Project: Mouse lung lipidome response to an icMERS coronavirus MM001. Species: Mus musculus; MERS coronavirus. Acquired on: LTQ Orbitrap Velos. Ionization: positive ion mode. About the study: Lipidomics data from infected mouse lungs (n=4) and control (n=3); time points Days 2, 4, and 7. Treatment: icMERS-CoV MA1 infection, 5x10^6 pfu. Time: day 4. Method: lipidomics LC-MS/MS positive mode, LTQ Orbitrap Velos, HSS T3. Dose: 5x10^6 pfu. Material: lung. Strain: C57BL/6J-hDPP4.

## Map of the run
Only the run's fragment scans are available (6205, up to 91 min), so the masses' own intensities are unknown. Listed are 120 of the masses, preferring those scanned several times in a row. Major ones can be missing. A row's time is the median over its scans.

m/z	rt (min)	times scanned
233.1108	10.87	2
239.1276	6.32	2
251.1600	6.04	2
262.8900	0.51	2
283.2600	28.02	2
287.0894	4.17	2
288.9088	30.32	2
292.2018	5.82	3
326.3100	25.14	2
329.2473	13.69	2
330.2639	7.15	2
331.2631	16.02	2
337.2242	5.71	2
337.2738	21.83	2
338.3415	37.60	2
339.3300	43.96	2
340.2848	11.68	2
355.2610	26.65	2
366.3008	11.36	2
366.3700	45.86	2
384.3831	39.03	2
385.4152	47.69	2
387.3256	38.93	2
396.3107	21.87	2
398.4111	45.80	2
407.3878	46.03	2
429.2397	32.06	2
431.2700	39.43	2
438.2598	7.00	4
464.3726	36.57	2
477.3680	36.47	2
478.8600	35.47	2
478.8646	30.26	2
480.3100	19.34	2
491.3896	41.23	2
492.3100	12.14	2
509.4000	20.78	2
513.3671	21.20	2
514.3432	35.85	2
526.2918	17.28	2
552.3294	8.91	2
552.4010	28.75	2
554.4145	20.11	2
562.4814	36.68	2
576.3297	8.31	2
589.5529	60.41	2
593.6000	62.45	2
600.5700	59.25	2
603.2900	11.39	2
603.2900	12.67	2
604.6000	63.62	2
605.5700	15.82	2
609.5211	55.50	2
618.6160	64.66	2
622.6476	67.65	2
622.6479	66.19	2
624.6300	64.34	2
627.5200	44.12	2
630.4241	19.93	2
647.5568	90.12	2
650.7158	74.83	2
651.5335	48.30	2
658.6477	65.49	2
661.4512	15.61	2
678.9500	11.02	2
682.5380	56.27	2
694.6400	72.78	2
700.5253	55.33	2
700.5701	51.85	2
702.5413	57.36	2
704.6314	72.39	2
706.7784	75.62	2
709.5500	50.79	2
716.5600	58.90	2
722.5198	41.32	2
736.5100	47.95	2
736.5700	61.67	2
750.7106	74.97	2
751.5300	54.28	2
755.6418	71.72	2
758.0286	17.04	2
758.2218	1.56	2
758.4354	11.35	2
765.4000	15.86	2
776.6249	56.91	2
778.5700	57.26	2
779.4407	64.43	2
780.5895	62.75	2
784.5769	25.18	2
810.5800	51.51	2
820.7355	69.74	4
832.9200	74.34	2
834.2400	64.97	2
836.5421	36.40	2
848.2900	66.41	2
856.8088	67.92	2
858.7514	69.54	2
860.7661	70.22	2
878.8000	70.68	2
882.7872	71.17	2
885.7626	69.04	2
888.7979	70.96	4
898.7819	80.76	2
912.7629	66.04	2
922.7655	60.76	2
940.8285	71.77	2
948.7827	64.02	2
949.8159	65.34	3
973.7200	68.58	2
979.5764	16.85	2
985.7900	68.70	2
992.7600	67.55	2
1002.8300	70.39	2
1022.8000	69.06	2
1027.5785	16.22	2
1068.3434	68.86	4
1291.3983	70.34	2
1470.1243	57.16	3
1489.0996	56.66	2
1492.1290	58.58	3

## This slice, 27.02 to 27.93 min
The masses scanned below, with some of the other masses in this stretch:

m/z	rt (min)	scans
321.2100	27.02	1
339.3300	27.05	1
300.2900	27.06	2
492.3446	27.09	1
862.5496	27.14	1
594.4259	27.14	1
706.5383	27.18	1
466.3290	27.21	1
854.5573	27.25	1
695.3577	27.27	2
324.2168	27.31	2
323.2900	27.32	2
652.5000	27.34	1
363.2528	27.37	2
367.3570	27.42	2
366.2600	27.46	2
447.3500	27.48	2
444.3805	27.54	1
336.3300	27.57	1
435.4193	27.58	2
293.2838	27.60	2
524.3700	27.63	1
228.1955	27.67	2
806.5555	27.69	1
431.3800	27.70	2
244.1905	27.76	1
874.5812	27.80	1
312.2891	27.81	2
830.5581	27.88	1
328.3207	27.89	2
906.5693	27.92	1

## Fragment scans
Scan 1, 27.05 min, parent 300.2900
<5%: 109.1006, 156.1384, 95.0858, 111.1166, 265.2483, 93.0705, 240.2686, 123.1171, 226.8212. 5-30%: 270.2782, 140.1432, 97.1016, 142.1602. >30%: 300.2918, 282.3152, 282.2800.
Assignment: Ion C18H38NO2+, likely [M+H]+ of C18H37NO2; structure open. Confidence 0.96.
Fragment ions:
  300.2918 C18H38NO2+ precursor
  282.2800 C18H36NO+
  270.2782 C17H36NO+
  240.2686 C16H34N+
  156.1384 C9H18NO+
  142.1602 C9H20N+
  140.1432 C9H18N+
  123.1171 C9H15+
  111.1166 C8H15+
  109.1006 C8H13+
  97.1016 C7H13+
  95.0858 C7H11+
  93.0705 C7H9+

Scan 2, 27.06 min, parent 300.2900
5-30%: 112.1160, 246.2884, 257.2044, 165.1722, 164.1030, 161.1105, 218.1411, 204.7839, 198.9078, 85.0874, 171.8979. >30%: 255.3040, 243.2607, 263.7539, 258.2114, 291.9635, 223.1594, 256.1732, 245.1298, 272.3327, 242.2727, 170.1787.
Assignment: Best ion formula, uncertain: C18H38NO2+. Some main peaks are unassigned, so the spectrum may be mixed.

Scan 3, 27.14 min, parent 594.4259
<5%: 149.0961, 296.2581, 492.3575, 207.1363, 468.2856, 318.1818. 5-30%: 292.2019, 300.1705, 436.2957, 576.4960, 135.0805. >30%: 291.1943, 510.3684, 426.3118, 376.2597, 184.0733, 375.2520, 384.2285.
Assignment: Tentative formulas, best first: C34H61NO5P+, score 0.17. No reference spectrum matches.

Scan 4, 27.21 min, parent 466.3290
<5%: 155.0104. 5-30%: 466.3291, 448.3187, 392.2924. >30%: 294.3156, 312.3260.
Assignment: Ion C23H49NO6P+, likely [M+H]+ of C23H48NO6P; structure open. Confidence 0.98. Class: Glycerophospholipids.
Fragment ions:
  466.3291 C23H49NO6P+ precursor
  448.3187 C23H47NO5P+
  392.2924 C20H43NO4P+
  312.3260 C20H42NO+
  294.3156 C20H40N+
  155.0104 C3H8O5P+

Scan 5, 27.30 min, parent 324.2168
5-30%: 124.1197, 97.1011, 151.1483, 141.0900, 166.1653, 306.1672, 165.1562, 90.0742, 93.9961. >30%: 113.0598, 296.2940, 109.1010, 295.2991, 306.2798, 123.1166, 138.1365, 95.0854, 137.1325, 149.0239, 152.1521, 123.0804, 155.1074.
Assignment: Best ion formula, uncertain: C18H30NO4+. Confidence 0.80.
Fragment ions:
  155.1074 C9H15O2+
  151.1483 C11H19+
  149.0239 C8H5O3+
  141.0900 C8H13O2+
  137.1325 C10H17+
  123.1166 C9H15+
  123.0804 C8H11O+
  113.0598 C6H9O2+
  109.1010 C8H13+
  97.1011 C7H13+
  95.0854 C7H11+

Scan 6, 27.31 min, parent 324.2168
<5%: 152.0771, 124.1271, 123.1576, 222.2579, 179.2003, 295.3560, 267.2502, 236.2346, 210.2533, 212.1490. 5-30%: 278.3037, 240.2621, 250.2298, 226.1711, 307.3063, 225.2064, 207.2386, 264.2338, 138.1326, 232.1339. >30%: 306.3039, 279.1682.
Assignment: Best ion formula, uncertain: C18H30NO4+. A better scan would help confirm this. Some main peaks are unassigned, so the spectrum may be mixed.

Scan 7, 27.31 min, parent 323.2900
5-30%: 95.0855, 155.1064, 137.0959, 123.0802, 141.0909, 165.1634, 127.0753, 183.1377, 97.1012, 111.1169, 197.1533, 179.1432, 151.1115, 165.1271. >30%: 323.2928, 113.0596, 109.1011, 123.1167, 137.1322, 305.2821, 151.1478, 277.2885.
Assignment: By mass alone: 123.1167 C9H15+, 111.1169 C8H15+, 109.1011 C8H13+, 97.1012 C7H13+, 95.0855 C7H11+. No confident formula. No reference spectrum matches.

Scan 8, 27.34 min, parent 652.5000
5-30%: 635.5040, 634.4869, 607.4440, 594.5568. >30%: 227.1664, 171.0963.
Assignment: Losses from the precursor: H2O to 634.4869, C2H7N to 607.4440. No confident formula. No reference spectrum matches.

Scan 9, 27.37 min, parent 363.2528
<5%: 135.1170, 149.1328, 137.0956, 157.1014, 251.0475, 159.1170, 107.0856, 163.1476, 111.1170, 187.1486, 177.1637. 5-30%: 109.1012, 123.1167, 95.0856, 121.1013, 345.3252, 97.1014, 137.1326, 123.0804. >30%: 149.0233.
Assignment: Ion C22H35O4+, likely [M+H]+ of C22H34O4; structure open. Confidence 0.95. Class: Benzene and substituted derivatives.
Fragment ions:
  149.1328 C11H17+
  149.0233 C8H5O3+
  137.1326 C10H17+
  137.0956 C9H13O+
  135.1170 C10H15+
  123.1167 C9H15+
  123.0804 C8H11O+
  121.1013 C9H13+
  109.1012 C8H13+
  97.1014 C7H13+
  95.0856 C7H11+

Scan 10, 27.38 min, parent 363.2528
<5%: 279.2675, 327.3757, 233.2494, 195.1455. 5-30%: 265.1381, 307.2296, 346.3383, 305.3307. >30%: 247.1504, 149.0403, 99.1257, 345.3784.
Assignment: Composition C22H35O4+; not identified further. A better scan would help confirm this.

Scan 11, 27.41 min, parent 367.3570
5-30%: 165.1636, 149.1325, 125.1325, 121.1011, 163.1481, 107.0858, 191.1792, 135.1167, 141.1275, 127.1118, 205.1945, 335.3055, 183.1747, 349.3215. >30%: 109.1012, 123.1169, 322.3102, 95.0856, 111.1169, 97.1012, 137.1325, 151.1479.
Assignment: Ion C24H47O2+, likely [M+H]+ of C24H46O2; structure open. A better scan would help confirm this. Confidence 0.85.
Fragment ions:
  191.1792 C14H23+
  183.1747 C12H23O+
  165.1636 C12H21+
  163.1481 C12H19+
  151.1479 C11H19+
  149.1325 C11H17+
  141.1275 C9H17O+
  137.1325 C10H17+
  135.1167 C10H15+
  127.1118 C8H15O+
  125.1325 C9H17+
  123.1169 C9H15+
  121.1011 C9H13+
  111.1169 C8H15+
  109.1012 C8H13+
  107.0858 C8H11+
  97.1012 C7H13+
  95.0856 C7H11+

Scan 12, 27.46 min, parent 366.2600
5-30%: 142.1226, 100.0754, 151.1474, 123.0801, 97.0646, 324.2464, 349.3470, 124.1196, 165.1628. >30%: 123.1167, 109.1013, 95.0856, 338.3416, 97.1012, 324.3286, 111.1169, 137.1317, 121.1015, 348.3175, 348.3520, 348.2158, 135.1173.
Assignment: By mass alone: 135.1173 C10H15+, 123.1167 C9H15+, 121.1015 C9H13+, 111.1169 C8H15+, 109.1013 C8H13+, 97.1012 C7H13+, 95.0856 C7H11+. No confident formula. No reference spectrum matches.

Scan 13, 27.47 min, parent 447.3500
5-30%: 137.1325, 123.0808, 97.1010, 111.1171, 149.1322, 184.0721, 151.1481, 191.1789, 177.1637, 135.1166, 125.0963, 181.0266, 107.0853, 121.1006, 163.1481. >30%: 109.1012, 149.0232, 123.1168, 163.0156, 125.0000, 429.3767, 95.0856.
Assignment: By mass alone: 163.1481 C12H19+, 151.1481 C11H19+, 149.1322 C11H17+, 137.1325 C10H17+, 135.1166 C10H15+, 123.1168 C9H15+, 111.1171 C8H15+, 109.1012 C8H13+, 107.0853 C8H11+, 97.1010 C7H13+, 95.0856 C7H11+. No confident formula. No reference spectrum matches.

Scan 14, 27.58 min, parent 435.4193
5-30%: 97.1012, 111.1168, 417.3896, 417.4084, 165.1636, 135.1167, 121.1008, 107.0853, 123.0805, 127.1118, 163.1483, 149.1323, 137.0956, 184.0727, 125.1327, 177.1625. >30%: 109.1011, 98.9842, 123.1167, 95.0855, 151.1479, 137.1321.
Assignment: Losses from the precursor: H2O to 417.4084. By mass alone: 165.1636 C12H21+, 163.1483 C12H19+, 151.1479 C11H19+, 149.1323 C11H17+, 137.1321 C10H17+, 135.1167 C10H15+, 125.1327 C9H17+, 123.1167 C9H15+, 121.1008 C9H13+, 111.1168 C8H15+, 109.1011 C8H13+, 107.0853 C8H11+, 97.1012 C7H13+, 95.0855 C7H11+. No confident formula. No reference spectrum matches.

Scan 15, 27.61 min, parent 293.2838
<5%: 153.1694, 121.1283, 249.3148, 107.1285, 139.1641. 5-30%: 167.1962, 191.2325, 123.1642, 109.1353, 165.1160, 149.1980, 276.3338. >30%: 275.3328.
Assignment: Composition C20H37O+; not identified further. A better scan would help confirm this. Some main peaks are unassigned, so the spectrum may be mixed.

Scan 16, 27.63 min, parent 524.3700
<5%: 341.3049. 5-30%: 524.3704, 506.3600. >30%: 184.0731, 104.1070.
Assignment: Fragments are those of a lysophosphatidylcholine. Mass fits LPC 18:0, C26H54NO7P, as [M+H]+.
Fragment ions:
  524.3704 C26H55NO7P+ precursor
  506.3600 C26H53NO6P+
  184.0731 C5H15NO4P+
  104.1070 C5H14NO+

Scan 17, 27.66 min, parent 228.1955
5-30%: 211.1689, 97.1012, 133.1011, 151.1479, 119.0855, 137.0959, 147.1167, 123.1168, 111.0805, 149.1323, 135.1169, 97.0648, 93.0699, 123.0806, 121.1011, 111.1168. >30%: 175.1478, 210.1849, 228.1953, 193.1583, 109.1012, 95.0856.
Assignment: Composition C13H26NO2+; not identified further. Confidence 1.00. Class: Fatty Acyls.
Fragment ions:
  228.1953 C13H26NO2+ precursor
  211.1689 C13H23O2+
  210.1849 C13H24NO+
  193.1583 C13H21O+
  175.1478 C13H19+
  151.1479 C11H19+
  149.1323 C11H17+
  147.1167 C11H15+
  135.1169 C10H15+
  133.1011 C10H13+
  123.1168 C9H15+
  123.0806 C8H11O+
  121.1011 C9H13+
  119.0855 C9H11+
  111.1168 C8H15+
  111.0805 C7H11O+
  109.1012 C8H13+
  97.1012 C7H13+
  97.0648 C6H9O+
  95.0856 C7H11+
  93.0699 C7H9+

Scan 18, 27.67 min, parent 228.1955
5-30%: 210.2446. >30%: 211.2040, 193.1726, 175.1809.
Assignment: Composition C13H26NO2+; not identified further. A better scan would help confirm this. Some main peaks are unassigned, so the spectrum may be mixed.

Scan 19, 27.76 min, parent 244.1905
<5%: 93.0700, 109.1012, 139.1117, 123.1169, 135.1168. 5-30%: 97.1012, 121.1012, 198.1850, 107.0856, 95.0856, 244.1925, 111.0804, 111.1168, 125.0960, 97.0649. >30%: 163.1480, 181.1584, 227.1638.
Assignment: Composition C13H26NO3+; not identified further. Confidence 1.00.
Fragment ions:
  244.1925 C13H26NO3+ precursor
  227.1638 C13H23O3+
  198.1850 C12H24NO+
  181.1584 C12H21O+
  163.1480 C12H19+
  139.1117 C9H15O+
  125.0960 C8H13O+
  121.1012 C9H13+
  111.1168 C8H15+
  111.0804 C7H11O+
  109.1012 C8H13+
  107.0856 C8H11+
  97.1012 C7H13+
  97.0649 C6H9O+
  95.0856 C7H11+
  93.0700 C7H9+

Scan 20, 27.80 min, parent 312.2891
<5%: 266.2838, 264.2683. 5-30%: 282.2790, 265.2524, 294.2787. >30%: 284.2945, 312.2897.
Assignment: Composition C19H38NO2+; not identified further. Confidence 1.00.
Fragment ions:
  312.2897 C19H38NO2+ precursor
  294.2787 C19H36NO+
  284.2945 C18H38NO+
  282.2790 C18H36NO+
  266.2838 C18H36N+
  265.2524 C18H33O+
Structure candidates for C19H37NO2 [M+H]+, most likely first:
  N-formyloctadecanamide, CCCCCCCCCCCCCCCCCC(=O)NC=O: 22%
  other: 78%

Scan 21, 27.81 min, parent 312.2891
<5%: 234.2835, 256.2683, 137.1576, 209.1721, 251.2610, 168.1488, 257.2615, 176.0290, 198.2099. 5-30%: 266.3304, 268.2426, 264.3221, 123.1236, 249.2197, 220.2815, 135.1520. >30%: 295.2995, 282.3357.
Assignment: Best ion formula, uncertain: C19H38NO2+. Some main peaks are unassigned, so the spectrum may be mixed.

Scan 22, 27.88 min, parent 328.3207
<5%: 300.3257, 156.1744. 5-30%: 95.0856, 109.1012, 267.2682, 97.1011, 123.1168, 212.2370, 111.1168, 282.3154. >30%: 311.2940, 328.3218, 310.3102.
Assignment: [M+H]+ of C20H41NO2; probably NAE 18:0, CCCCCCCCCCCCCCCCCC(=O)NCCO or a near isomer. Confidence 0.71. Class: Organonitrogen compounds.
Fragment ions:
  328.3218 C20H42NO2+ precursor
  311.2940 C20H39O2+
  310.3102 C20H40NO+
  300.3257 C19H42NO+
  282.3154 C19H40N+
  267.2682 C18H35O+
  212.2370 C14H30N+
  156.1744 C10H22N+
  123.1168 C9H15+
  111.1168 C8H15+
  109.1012 C8H13+
  97.1011 C7H13+
  95.0856 C7H11+

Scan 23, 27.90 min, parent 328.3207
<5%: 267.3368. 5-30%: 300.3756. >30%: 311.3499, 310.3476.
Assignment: Composition C20H42NO2+; not identified further. Some main peaks are unassigned, so the spectrum may be mixed.

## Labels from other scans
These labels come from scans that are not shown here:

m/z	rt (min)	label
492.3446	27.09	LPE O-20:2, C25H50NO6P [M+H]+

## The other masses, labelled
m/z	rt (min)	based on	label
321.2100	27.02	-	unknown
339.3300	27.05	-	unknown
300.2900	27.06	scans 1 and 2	probably C18H37NO2 [M+H]+
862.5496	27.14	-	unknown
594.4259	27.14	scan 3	unknown
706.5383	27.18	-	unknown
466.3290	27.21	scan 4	probably C23H48NO6P [M+H]+
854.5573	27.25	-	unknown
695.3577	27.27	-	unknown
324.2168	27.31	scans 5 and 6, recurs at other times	tentatively C18H30NO4+ (perhaps background, or a peak's tail)
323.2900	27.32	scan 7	unknown
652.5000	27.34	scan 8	unknown
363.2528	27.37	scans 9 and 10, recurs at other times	probably C22H34O4 [M+H]+ (perhaps background, or a peak's tail)
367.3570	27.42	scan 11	probably C24H46O2 [M+H]+
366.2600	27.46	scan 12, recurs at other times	unknown (perhaps background, or a peak's tail)
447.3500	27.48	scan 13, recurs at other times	unknown (perhaps background, or a peak's tail)
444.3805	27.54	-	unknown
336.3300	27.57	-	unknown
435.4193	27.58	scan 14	unknown
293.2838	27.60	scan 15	probably C20H37O+ (the spectrum may be mixed)
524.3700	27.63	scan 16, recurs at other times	LPC 18:0, C26H54NO7P [M+H]+ (perhaps background, or a peak's tail)
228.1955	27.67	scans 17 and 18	C13H26NO2+
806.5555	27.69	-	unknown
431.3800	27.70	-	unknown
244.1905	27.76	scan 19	C13H26NO3+
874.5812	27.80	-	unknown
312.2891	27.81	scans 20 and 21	C19H38NO2+
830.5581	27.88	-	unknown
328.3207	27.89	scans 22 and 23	likely NAE 18:0 or an isomer, C20H41NO2 [M+H]+
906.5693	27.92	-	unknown